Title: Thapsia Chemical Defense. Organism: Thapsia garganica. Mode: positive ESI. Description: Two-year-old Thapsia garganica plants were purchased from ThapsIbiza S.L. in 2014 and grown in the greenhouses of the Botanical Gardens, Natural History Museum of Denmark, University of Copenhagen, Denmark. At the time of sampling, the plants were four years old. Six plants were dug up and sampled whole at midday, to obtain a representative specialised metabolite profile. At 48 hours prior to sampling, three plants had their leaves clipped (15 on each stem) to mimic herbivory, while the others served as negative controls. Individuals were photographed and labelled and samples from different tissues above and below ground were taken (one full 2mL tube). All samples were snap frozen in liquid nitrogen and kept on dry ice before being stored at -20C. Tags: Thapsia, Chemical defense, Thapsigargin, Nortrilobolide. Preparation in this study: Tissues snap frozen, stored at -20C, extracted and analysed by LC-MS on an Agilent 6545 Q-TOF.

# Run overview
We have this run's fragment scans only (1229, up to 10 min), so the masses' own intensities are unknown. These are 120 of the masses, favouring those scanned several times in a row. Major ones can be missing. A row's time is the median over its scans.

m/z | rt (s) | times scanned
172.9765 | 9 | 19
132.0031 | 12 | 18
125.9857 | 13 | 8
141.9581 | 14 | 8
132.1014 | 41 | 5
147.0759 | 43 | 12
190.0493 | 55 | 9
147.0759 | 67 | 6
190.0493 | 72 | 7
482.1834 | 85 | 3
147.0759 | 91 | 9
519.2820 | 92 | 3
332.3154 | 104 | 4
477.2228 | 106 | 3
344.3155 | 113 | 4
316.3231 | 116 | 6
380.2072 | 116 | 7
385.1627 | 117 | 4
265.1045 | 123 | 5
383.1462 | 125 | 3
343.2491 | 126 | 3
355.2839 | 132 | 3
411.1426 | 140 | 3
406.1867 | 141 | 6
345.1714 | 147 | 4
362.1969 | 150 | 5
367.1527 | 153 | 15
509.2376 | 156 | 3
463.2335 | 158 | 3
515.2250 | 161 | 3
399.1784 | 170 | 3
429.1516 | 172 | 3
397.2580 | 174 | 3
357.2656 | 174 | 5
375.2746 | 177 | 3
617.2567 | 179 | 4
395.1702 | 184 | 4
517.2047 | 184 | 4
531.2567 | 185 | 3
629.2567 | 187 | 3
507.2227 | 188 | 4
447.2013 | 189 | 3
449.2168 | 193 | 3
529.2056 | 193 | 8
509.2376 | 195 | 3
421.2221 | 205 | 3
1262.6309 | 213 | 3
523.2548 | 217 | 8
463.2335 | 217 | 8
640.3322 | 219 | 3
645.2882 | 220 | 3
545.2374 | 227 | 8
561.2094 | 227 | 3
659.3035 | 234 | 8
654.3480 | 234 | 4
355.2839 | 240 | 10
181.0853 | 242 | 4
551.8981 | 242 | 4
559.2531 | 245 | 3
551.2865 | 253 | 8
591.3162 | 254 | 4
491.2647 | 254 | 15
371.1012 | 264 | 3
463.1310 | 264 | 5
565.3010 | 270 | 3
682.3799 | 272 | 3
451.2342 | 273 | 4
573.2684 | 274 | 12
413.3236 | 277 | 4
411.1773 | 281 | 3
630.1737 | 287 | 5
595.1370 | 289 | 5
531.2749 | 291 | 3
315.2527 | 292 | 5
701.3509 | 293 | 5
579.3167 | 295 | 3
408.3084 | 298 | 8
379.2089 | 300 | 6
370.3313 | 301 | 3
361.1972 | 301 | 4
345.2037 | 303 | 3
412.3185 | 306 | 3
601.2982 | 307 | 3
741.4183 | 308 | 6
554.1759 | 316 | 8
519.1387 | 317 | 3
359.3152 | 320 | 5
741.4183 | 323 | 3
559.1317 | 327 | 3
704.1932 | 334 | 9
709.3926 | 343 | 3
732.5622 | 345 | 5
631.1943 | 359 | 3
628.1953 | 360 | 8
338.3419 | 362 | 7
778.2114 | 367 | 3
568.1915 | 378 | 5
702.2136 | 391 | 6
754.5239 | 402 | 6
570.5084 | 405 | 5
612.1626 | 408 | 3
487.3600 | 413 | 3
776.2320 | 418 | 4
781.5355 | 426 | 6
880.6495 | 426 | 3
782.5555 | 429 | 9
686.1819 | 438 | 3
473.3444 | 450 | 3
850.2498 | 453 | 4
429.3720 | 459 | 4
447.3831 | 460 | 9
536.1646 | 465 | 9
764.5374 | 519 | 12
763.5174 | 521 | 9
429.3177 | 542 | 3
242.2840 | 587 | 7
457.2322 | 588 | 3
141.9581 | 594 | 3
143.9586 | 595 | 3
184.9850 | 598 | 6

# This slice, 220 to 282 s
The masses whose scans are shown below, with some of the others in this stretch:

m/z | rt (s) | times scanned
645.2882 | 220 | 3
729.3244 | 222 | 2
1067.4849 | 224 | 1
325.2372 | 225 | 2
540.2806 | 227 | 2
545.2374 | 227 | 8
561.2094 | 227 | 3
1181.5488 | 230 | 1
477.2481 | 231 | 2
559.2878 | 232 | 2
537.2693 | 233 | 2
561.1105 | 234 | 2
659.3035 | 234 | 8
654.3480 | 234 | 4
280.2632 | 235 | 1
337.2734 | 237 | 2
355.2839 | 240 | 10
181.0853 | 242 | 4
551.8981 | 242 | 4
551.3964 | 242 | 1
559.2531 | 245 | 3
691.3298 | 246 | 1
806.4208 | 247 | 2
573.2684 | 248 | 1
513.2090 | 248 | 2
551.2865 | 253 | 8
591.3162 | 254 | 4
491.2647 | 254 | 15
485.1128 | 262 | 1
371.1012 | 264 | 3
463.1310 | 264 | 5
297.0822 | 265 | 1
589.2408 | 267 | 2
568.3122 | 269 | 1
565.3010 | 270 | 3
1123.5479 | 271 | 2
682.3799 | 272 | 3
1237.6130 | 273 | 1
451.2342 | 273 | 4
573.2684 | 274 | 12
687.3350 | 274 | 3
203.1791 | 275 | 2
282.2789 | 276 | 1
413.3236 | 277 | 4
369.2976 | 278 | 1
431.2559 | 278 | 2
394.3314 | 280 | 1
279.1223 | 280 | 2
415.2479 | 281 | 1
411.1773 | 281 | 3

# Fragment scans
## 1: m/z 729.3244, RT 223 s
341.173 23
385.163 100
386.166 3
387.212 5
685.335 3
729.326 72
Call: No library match. Tentative formulas, best first: C42H49O11+, score 0.16.

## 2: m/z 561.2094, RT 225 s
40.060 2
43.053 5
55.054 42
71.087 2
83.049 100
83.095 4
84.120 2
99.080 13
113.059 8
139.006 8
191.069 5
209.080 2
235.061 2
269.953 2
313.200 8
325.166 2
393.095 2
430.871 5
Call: Likely formula C27H38O10 ([M+K]+, ion C27H38KO10+). This ion alone may not settle the call.
Peak assignments:
  313.200 C17H29O5+
  191.069 C11H11O3+
  113.059 C6H9O2+
  99.080 C6H11O+
  83.049 C5H7O+
  55.054 C4H7+
  43.053 C3H7+

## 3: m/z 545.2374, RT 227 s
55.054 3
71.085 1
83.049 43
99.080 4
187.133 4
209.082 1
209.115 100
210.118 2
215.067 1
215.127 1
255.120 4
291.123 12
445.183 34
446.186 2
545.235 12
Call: Elutes with scan 2, and together they fit one molecule, C27H38O10, as [M+K]+ there and [M+Na]+ here. Likely Neohelmanthicin C, CC=C(C)C(=O)OC(c1cc(OC)c2c(c1)OCO2)C(C)OC(=O)C(C)(O)C(C)OC(=O)CCCCC (C27H38O10, [M+Na]+).
Peak assignments:
  545.235 precursor
  291.123 C16H19O5+ (piece *C(C)C(OC(=O)C(C)=CC)c1cc(OC)c2c(c1)OCO2)
  209.115 C10H18NaO3+
  99.080 C6H11O+ (piece *C(=O)CCCCC)
  83.049 C5H7O+ (piece *C(=O)C(C)=CC)
Ranked candidates for C27H38O10 [M+Na]+:
  0.73 Neohelmanthicin C, CC=C(C)C(=O)OC(c1cc(OC)c2c(c1)OCO2)C(C)OC(=O)C(C)(O)C(C)OC(=O)CCCCC
  0.27 something else

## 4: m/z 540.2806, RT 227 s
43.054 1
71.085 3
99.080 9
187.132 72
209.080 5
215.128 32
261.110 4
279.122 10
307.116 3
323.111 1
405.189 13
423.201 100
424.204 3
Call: Elutes with scan 3, and the two masses fit one molecule, C27H38O10, as [M+Na]+ there and [M+NH4]+ here. [M+NH4]+ of C27H38O10; best candidate, uncertain: Neohelmanthicin C, CC=C(C)C(=O)OC(c1cc(OC)c2c(c1)OCO2)C(C)OC(=O)C(C)(O)C(C)OC(=O)CCCCC.
Peak assignments:
  423.201 C22H31O8+
  405.189 C22H29O7+
  279.122 C15H19O5+
  215.128 C11H19O4+
  209.080 C11H13O4+
  187.132 C10H19O3+
  99.080 C6H11O+
Ranked candidates for C27H38O10 [M+NH4]+:
  0.60 Neohelmanthicin C, CC=C(C)C(=O)OC(c1cc(OC)c2c(c1)OCO2)C(C)OC(=O)C(C)(O)C(C)OC(=O)CCCCC
  0.40 something else

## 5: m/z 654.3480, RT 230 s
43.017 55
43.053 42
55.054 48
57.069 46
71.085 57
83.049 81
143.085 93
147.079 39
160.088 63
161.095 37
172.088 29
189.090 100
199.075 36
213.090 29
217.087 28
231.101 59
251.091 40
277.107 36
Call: Tentative composition C33H52NO12+.
Peak assignments:
  277.107 C15H17O5+
  251.091 C13H15O5+
  231.101 C14H15O3+
  217.087 C16H11N+•
  213.090 C14H13O2+
  199.075 C13H11O2+
  189.090 C12H13O2+
  172.088 C12H12O+•
  161.095 C11H13O+
  160.088 C11H12O+•
  147.079 C10H11O+
  143.085 C11H11+
  83.049 C5H7O+
  71.085 C5H11+
  57.069 C4H9+
  55.054 C4H7+
  43.053 C3H7+
  43.017 C2H3O+

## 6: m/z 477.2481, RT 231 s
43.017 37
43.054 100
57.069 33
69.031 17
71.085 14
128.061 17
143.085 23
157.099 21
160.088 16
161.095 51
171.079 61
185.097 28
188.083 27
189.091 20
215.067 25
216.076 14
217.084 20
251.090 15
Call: Tentative composition C26H37O8+. Possibly formed in the source.
Peak assignments:
  251.090 C13H15O5+
  217.084 C13H13O3+
  189.091 C12H13O2+
  188.083 C12H12O2+•
  171.079 C12H11O+
  161.095 C11H13O+
  160.088 C11H12O+•
  143.085 C11H11+
  128.061 C10H8+•
  71.085 C5H11+
  57.069 C4H9+
  43.054 C3H7+
  43.017 C2H3O+

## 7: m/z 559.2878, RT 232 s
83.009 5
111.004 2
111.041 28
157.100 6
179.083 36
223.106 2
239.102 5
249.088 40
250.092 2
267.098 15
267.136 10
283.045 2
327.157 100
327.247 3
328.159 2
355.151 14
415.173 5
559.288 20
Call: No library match. Tentative formulas, best first: C29H44NaO9+, score 0.14. Small ions: 157.100 C12H13+.

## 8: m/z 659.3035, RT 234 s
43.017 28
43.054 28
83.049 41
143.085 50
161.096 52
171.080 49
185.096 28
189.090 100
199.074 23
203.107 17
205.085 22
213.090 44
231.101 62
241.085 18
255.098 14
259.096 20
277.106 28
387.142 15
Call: Likely formula C33H48O12 ([M+Na]+, ion C33H48NaO12+). This scan alone may not settle the call.
Peak assignments:
  259.096 C15H15O4+
  255.098 C14H16NaO3+
  241.085 C15H13O3+
  231.101 C14H15O3+
  213.090 C14H13O2+
  205.085 C12H13O3+
  203.107 C13H15O2+
  199.074 C13H11O2+
  189.090 C12H13O2+
  185.096 C13H13O+
  171.080 C12H11O+
  161.096 C11H13O+
  143.085 C11H11+
  83.049 C5H7O+
  43.054 C3H7+
  43.017 C2H3O+
Ranked candidates for C33H48O12 [M+Na]+:
  0.08 CC=C(C)C(=O)OC1C(C)=C2C(C1OC(=O)CCCCCC)C(C)(OC(C)=O)CC(OC(=O)CCC)C1(O)C2OC(=O)C1(C)O (in silico)
  0.06 CC=C(C)C(=O)OC1C(C)=C2C(C1OC(=O)CCCCCCC)C(C)(OC(C)=O)CC(OC(=O)CC)C1(O)C2OC(=O)C1(C)O
  0.04 CC=C(C)C(=O)OC1C(C)=C2C(C1OC(=O)CCCCC)C(C)(OC(C)=O)CC(OC(=O)CCC)C1(O)C2OC2OCOC21C
  0.82 something else

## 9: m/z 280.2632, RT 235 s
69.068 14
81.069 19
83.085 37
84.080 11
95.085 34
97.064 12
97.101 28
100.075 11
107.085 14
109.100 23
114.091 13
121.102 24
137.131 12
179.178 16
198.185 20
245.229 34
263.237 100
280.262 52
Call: Tentatively the lipid FA 18:2 amide (C18H33NO, [M+H]+).
Peak assignments:
  280.262 precursor
  263.237 C18H31O+ (loss of NH3)
  198.185 C12H24NO+ (loss of C6H10)
  179.178 C13H23+
  137.131 C10H17+
  121.102 C9H13+
  114.091 C6H12NO+
  109.100 C8H13+
  107.085 C8H11+
  100.075 C5H10NO+
  97.101 C7H13+
  97.064 C6H9O+
  95.085 C7H11+
  84.080 C5H10N+
  83.085 C6H11+
  81.069 C6H9+

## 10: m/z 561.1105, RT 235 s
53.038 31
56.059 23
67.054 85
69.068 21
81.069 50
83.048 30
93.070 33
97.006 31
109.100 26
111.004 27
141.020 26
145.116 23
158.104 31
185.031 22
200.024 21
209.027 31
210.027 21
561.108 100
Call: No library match. No confident formula. Small ions: 93.070 C7H9+, 81.069 C6H9+, 67.054 C5H7+, 53.038 C4H5+.

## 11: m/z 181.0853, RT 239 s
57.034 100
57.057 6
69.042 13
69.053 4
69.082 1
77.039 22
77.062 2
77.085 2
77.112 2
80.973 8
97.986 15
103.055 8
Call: The ion is C10H13O3+. This scan alone may not settle the call.
Peak assignments:
  77.039 C6H5+
  57.034 C3H5O+
Ranked candidates for C10H12O3 [M+H]+:
  0.13 CCC(=O)c1ccc(O)c(OC)c1
  0.10 2-Phenyl-1,3-dioxan-5-ol, OC1COC(c2ccccc2)OC1
  0.77 something else

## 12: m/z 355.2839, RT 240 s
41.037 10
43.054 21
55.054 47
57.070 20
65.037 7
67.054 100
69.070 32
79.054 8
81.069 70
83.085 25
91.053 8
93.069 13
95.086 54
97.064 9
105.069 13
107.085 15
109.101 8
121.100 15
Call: Likely formula C21H38O4 ([M+H]+, ion C21H39O4+).
Peak assignments:
  121.100 C9H13+
  109.101 C8H13+
  107.085 C8H11+
  105.069 C8H9+
  97.064 C6H9O+
  95.086 C7H11+
  93.069 C7H9+
  83.085 C6H11+
  81.069 C6H9+
  79.054 C6H7+
  69.070 C5H9+
  67.054 C5H7+
  65.037 C5H5+
  57.070 C4H9+
  55.054 C4H7+
  43.054 C3H7+
  41.037 C3H5+

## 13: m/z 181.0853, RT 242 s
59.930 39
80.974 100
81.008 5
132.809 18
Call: Tentative composition C10H13O3+. Much of the strong signal is not assigned to this ion.

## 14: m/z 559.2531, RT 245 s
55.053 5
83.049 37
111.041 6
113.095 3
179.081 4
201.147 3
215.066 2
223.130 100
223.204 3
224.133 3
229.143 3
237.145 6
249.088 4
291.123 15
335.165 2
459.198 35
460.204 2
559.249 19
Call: Likely formula C28H40O10 ([M+Na]+, ion C28H40NaO10+).
Peak assignments:
  559.249 precursor
  291.123 C16H19O5+
  237.145 C12H22NaO3+
  223.130 C11H20NaO3+
  111.041 C4H8NaO2+
  83.049 C5H7O+
  55.053 C4H7+
Ranked candidates for C28H40O10 [M+Na]+:
  0.16 CC=C(C)C(=O)OC(c1cc(OC)c2c(c1)OCO2)C(C)OC(=O)C(C)(O)C(C)OC(=O)CCCCCC (in silico)
  0.84 something else

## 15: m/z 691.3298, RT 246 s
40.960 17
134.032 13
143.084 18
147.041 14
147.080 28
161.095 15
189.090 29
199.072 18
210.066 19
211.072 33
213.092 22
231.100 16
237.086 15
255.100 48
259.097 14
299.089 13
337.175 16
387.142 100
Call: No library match. Tentative formulas, best first: C34H52NaO13+, score 0.10.

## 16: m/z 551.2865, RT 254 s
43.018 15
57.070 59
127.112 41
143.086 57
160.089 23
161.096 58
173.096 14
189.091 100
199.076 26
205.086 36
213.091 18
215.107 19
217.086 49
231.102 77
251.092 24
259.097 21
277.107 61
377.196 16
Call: Likely formula C29H42O10 ([M+H]+, ion C29H43O10+).
Peak assignments:
  377.196 C21H29O6+
  277.107 C15H17O5+
  259.097 C15H15O4+
  251.092 C13H15O5+
  231.102 C14H15O3+
  217.086 C13H13O3+
  215.107 C14H15O2+
  213.091 C14H13O2+
  205.086 C12H13O3+
  199.076 C13H11O2+
  189.091 C12H13O2+
  173.096 C12H13O+
  161.096 C11H13O+
  160.089 C11H12O+•
  143.086 C11H11+
  127.112 C8H15O+
  57.070 C4H9+
  43.018 C2H3O+
Ranked candidates for C29H44O11 [M+H-H2O]+:
  0.11 CCCCCCCC(=O)OC1C(O)C(C)=C2C1C(C)(OC(C)=O)CC(OC(=O)CCC)C1(O)C2OC(=O)C1(C)O
  0.89 something else

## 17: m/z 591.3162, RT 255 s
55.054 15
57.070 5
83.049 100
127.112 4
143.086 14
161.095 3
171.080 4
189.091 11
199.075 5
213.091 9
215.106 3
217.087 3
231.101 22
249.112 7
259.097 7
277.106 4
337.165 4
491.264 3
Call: Tentative composition C32H47O10+.
Peak assignments:
  277.106 C15H17O5+
  259.097 C15H15O4+
  249.112 C14H17O4+
  231.101 C14H15O3+
  213.091 C14H13O2+
  199.075 C13H11O2+
  189.091 C12H13O2+
  171.080 C12H11O+
  143.086 C11H11+
  127.112 C8H15O+
  83.049 C5H7O+
  57.070 C4H9+
  55.054 C4H7+

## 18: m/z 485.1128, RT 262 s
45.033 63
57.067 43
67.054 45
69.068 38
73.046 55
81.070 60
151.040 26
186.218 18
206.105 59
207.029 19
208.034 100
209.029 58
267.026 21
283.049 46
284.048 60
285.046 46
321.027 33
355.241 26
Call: Tentative composition C23H21F3N2NaO3S+. This ion alone may not settle the call.
Peak assignments:
  209.029 C8H5F3N2Na+
  208.034 C9H6F3NNa+
  81.070 C6H9+
  73.046 C4H6F+
  67.054 C5H7+
  45.033 C2H5O+

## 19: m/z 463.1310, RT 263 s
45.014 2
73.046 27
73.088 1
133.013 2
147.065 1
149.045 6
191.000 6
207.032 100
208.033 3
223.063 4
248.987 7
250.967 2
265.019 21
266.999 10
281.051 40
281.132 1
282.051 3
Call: Reads as siloxane background ion.

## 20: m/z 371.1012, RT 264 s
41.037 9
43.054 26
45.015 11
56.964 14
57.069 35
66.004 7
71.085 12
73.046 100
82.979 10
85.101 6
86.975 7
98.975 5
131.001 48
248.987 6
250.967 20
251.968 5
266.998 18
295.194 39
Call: Reads as metal adduct ion.

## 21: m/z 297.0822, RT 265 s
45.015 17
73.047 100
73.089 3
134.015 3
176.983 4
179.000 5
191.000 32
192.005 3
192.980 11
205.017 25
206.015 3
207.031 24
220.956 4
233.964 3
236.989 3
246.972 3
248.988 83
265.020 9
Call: Reads as siloxane background ion.

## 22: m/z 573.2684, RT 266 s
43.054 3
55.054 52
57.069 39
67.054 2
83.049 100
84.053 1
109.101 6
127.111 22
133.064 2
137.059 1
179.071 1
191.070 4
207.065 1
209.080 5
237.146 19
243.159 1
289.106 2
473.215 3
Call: Likely Neohelmanthicin B, CC=C(C)C(=O)OC(c1cc(OC)c2c(c1)OCO2)C(C)OC(=O)C(C)(O)C(C)OC(=O)CCCCCCC (C29H42O10, [M+Na]+).
Peak assignments:
  237.146 C12H22NaO3+
  209.080 C11H13O4+
  127.111 C8H15O+ (piece *C(=O)CCCCCCC)
  109.101 C8H13+
  83.049 C5H7O+ (piece *C(=O)C(C)=CC)
  57.069 C4H9+
  55.054 C4H7+
Ranked candidates for C29H42O10 [M+Na]+:
  0.77 Neohelmanthicin B, CC=C(C)C(=O)OC(c1cc(OC)c2c(c1)OCO2)C(C)OC(=O)C(C)(O)C(C)OC(=O)CCCCCCC
  0.23 something else

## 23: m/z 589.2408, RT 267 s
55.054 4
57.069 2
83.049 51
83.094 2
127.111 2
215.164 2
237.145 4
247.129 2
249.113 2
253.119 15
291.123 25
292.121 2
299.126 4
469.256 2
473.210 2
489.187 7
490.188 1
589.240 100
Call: [M+K]+ of C29H42O10; best candidate, uncertain: Neohelmanthicin B, CC=C(C)C(=O)OC(c1cc(OC)c2c(c1)OCO2)C(C)OC(=O)C(C)(O)C(C)OC(=O)CCCCCCC.
Peak assignments:
  589.240 precursor
  489.187 C24H34KO8+
  291.123 C16H19O5+
  253.119 C12H22KO3+
  83.049 C5H7O+
  55.054 C4H7+
Ranked candidates for C29H42O10 [M+K]+:
  0.55 Neohelmanthicin B, CC=C(C)C(=O)OC(c1cc(OC)c2c(c1)OCO2)C(C)OC(=O)C(C)(O)C(C)OC(=O)CCCCCCC
  0.45 something else

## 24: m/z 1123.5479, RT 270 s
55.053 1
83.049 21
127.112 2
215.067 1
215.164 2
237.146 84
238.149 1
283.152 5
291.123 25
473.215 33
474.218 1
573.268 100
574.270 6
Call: Appears at about the same time as scan 22, and the two masses fit one molecule, C29H42O10, as [M+Na]+ there and [2M+Na]+ here. That would make the ion C58H84NaO20+.
Peak assignments:
  291.123 C16H19O5+
  237.146 C12H22NaO3+
  83.049 C5H7O+

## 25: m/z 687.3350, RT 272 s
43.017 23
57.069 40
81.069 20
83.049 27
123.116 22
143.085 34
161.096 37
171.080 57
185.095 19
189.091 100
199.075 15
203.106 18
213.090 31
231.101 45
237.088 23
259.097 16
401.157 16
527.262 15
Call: Tentative composition C35H52NaO12+. This scan alone may not settle the call.
Peak assignments:
  259.097 C15H15O4+
  237.088 C14H14NaO2+
  231.101 C14H15O3+
  213.090 C14H13O2+
  203.106 C13H15O2+
  199.075 C13H11O2+
  189.091 C12H13O2+
  185.095 C13H13O+
  171.080 C12H11O+
  161.096 C11H13O+
  143.085 C11H11+
  123.116 C9H15+
  83.049 C5H7O+
  81.069 C6H9+
  57.069 C4H9+
  43.017 C2H3O+

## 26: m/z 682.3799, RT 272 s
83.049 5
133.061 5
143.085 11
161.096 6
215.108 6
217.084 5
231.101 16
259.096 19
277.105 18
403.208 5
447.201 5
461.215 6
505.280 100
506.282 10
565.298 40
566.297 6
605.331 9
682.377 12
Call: [M+NH4]+ of C35H52O12; a weak lead is CC=C(C)C(=O)OC1C(C)=C2C(C1OC(=O)CCCCCCC)C(C)(OC(C)=O)CC(OC(=O)C(C)CC)C1(O)C2OC(=O)C1(C)O or something close to it. Likely class: Carboxylic acids and derivatives.
Peak assignments:
  682.377 precursor
  605.331 C33H49O10+ (loss of C2H7NO2)
  566.297 C29H44NO10+
  565.298 C30H45O10+
  505.280 C28H41O8+
  461.215 C25H33O8+
  447.201 C24H31O8+
  403.208 C23H31O6+
  277.105 C15H17O5+
  259.096 C15H15O4+
  231.101 C14H15O3+
  217.084 C13H13O3+
  161.096 C11H13O+
  143.085 C11H11+
  83.049 C5H7O+
Ranked candidates for C35H52O12 [M+NH4]+:
  0.13 CC=C(C)C(=O)OC1C(C)=C2C(C1OC(=O)CCCCCCC)C(C)(OC(C)=O)CC(OC(=O)C(C)CC)C1(O)C2OC(=O)C1(C)O
  0.05 CC=C(C)C(=O)OC1C(C)=C2C(C1OC(=O)CCCC(C)CC)C(C)(OC(C)=O)CC(OC(=O)C(C)CC)C1(O)C2OC(=O)C1(C)O
  0.82 something else

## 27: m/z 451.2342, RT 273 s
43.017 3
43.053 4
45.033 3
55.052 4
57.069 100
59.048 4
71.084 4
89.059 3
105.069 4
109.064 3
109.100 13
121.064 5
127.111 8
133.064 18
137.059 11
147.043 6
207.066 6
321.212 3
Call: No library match. Tentative formulas, best first: C24H35O8+, score 0.35. Small ions: 109.100 C8H13+, 57.069 C4H9+.

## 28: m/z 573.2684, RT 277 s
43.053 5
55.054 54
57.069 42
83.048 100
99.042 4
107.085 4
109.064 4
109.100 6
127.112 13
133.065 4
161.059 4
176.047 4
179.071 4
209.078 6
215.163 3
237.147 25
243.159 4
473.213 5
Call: Likely Neohelmanthicin B, CC=C(C)C(=O)OC(c1cc(OC)c2c(c1)OCO2)C(C)OC(=O)C(C)(O)C(C)OC(=O)CCCCCCC (C29H42O10, [M+Na]+).
Peak assignments:
  243.159 C13H23O4+ (piece *C(=O)C(C)(O)C(C)OC(=O)CCCCCCC)
  209.078 C9H14NaO4+
  133.065 C9H9O+
  127.112 C8H15O+ (piece *C(=O)CCCCCCC)
  109.100 C8H13+
  83.048 C5H7O+ (piece *C(=O)C(C)=CC)
  57.069 C4H9+
  55.054 C4H7+
Ranked candidates for C29H42O10 [M+Na]+:
  0.76 Neohelmanthicin B, CC=C(C)C(=O)OC(c1cc(OC)c2c(c1)OCO2)C(C)OC(=O)C(C)(O)C(C)OC(=O)CCCCCCC
  0.24 something else

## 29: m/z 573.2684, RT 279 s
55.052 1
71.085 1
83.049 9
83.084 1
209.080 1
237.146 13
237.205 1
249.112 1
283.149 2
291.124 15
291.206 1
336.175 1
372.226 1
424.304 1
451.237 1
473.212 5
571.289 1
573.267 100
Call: [M+Na]+ of C29H42O10; best candidate, uncertain: Neohelmanthicin B, CC=C(C)C(=O)OC(c1cc(OC)c2c(c1)OCO2)C(C)OC(=O)C(C)(O)C(C)OC(=O)CCCCCCC.
Peak assignments:
  573.267 precursor
  291.124 C16H19O5+
  283.149 C22H19+
  249.112 C14H17O4+
  209.080 C11H13O4+
  83.049 C5H7O+
  71.085 C5H11+
Ranked candidates for C29H42O10 [M+Na]+:
  0.69 Neohelmanthicin B, CC=C(C)C(=O)OC(c1cc(OC)c2c(c1)OCO2)C(C)OC(=O)C(C)(O)C(C)OC(=O)CCCCCCC
  0.31 something else

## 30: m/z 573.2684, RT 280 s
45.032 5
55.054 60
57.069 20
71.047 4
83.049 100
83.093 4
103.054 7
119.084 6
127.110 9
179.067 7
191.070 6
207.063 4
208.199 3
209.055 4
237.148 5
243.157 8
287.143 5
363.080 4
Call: Likely Neohelmanthicin B, CC=C(C)C(=O)OC(c1cc(OC)c2c(c1)OCO2)C(C)OC(=O)C(C)(O)C(C)OC(=O)CCCCCCC (C29H42O10, [M+Na]+).
Peak assignments:
  287.143 C21H19O+
  237.148 C14H21O3+
  191.070 C11H11O3+
  179.067 C8H12NaO3+
  127.110 C8H15O+ (piece *C(=O)CCCCCCC)
  119.084 C9H11+
  103.054 C8H7+
  83.049 C5H7O+ (piece *C(=O)C(C)=CC)
  57.069 C4H9+
  55.054 C4H7+
Ranked candidates for C29H42O10 [M+Na]+:
  0.74 Neohelmanthicin B, CC=C(C)C(=O)OC(c1cc(OC)c2c(c1)OCO2)C(C)OC(=O)C(C)(O)C(C)OC(=O)CCCCCCC
  0.26 something else

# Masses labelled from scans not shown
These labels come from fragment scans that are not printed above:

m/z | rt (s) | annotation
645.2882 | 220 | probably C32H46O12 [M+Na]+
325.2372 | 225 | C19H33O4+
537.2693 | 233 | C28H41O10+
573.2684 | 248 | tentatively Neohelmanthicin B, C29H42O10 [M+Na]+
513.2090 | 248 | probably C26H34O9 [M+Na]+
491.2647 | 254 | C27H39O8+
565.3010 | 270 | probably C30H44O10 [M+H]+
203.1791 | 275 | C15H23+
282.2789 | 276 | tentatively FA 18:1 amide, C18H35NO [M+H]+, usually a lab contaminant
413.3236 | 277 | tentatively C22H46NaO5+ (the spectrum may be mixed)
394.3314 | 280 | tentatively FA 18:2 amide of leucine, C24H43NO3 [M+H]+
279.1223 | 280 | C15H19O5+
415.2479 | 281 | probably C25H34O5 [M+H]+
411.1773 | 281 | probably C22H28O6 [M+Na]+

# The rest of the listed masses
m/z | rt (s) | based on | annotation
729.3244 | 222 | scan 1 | unknown
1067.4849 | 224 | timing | probably [2M+Na]+ of the molecule that gives 545.2374 (likely Neohelmanthicin C)
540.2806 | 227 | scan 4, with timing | probably [M+NH4]+ of the molecule that gives 545.2374 (likely Neohelmanthicin C)
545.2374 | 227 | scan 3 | likely Neohelmanthicin C, C27H38O10 [M+Na]+
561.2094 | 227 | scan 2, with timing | probably [M+K]+ of the molecule that gives 545.2374 (likely Neohelmanthicin C)
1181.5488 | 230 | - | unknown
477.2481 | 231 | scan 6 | tentatively C26H37O8+
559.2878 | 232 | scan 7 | unknown
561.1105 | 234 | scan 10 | unknown
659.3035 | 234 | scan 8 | probably C33H48O12 [M+Na]+
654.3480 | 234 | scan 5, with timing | probably [M+NH4]+ of the molecule that gives 659.3035 (C33H48O12)
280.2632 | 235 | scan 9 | tentatively FA 18:2 amide, C18H33NO [M+H]+
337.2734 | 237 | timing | probably [M+H-H2O]+ of the molecule that gives 355.2839 (C21H38O4)
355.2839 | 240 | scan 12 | probably C21H38O4 [M+H]+
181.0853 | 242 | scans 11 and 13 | probably C10H13O3+
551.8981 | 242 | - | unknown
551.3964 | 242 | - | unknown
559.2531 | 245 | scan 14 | probably C28H40O10 [M+Na]+
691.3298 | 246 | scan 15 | unknown
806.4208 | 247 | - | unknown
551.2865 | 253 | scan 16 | probably C29H42O10 [M+H]+
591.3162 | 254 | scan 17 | tentatively C32H47O10+
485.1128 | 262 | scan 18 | tentatively C23H21F3N2NaO3S+
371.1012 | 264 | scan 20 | probably a metal adduct ion
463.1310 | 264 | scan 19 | probably a siloxane background ion
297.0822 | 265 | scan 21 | probably a siloxane background ion
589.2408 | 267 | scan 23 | tentatively Neohelmanthicin B, C29H42O10 [M+K]+
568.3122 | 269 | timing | probably [M+NH4]+ of the molecule that gives 573.2684 (likely Neohelmanthicin B)
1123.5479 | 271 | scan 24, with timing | probably [2M+Na]+ of the molecule that gives 573.2684 (likely Neohelmanthicin B)
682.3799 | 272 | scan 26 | tentatively CC=C(C)C(=O)OC1C(C)=C2C(C1OC(=O)CCCCCCC)C(C)(OC(C)=O)CC(OC(=O)C(C)CC)C1(O)C2OC(=O)C1(C)O or an isomer, C35H52O12 [M+NH4]+
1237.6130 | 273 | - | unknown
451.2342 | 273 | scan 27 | unknown
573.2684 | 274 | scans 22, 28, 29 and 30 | likely Neohelmanthicin B, C29H42O10 [M+Na]+
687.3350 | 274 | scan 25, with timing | probably [M+Na]+ of the molecule that gives 682.3799 (C35H52O12)
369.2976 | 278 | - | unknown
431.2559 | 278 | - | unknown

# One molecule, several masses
- At 227 s, 4 masses probably come from one molecule, likely Neohelmanthicin C (C27H38O10): 545.2374 [M+Na]+, 540.2806 [M+NH4]+, 561.2094 [M+K]+ and 1067.4849 [2M+Na]+.
- At 234 s, 2 masses probably come from one molecule, C33H48O12: 659.3035 [M+Na]+ and 654.3480 [M+NH4]+.
- At 240 s, 2 masses probably come from one molecule, C21H38O4: 355.2839 [M+H]+ and 337.2734 [M+H-H2O]+.
- At 272 s, 2 masses probably come from one molecule, tentatively CC=C(C)C(=O)OC1C(C)=C2C(C1OC(=O)CCCCCCC)C(C)(OC(C)=O)CC(OC(=O)C(C)CC)C1(O)C2OC(=O)C1(C)O or an isomer (C35H52O12): 682.3799 [M+NH4]+ and 687.3350 [M+Na]+.
- At 274 s, 3 masses probably come from one molecule, likely Neohelmanthicin B (C29H42O10): 573.2684 [M+Na]+, 568.3122 [M+NH4]+ and 1123.5479 [2M+Na]+.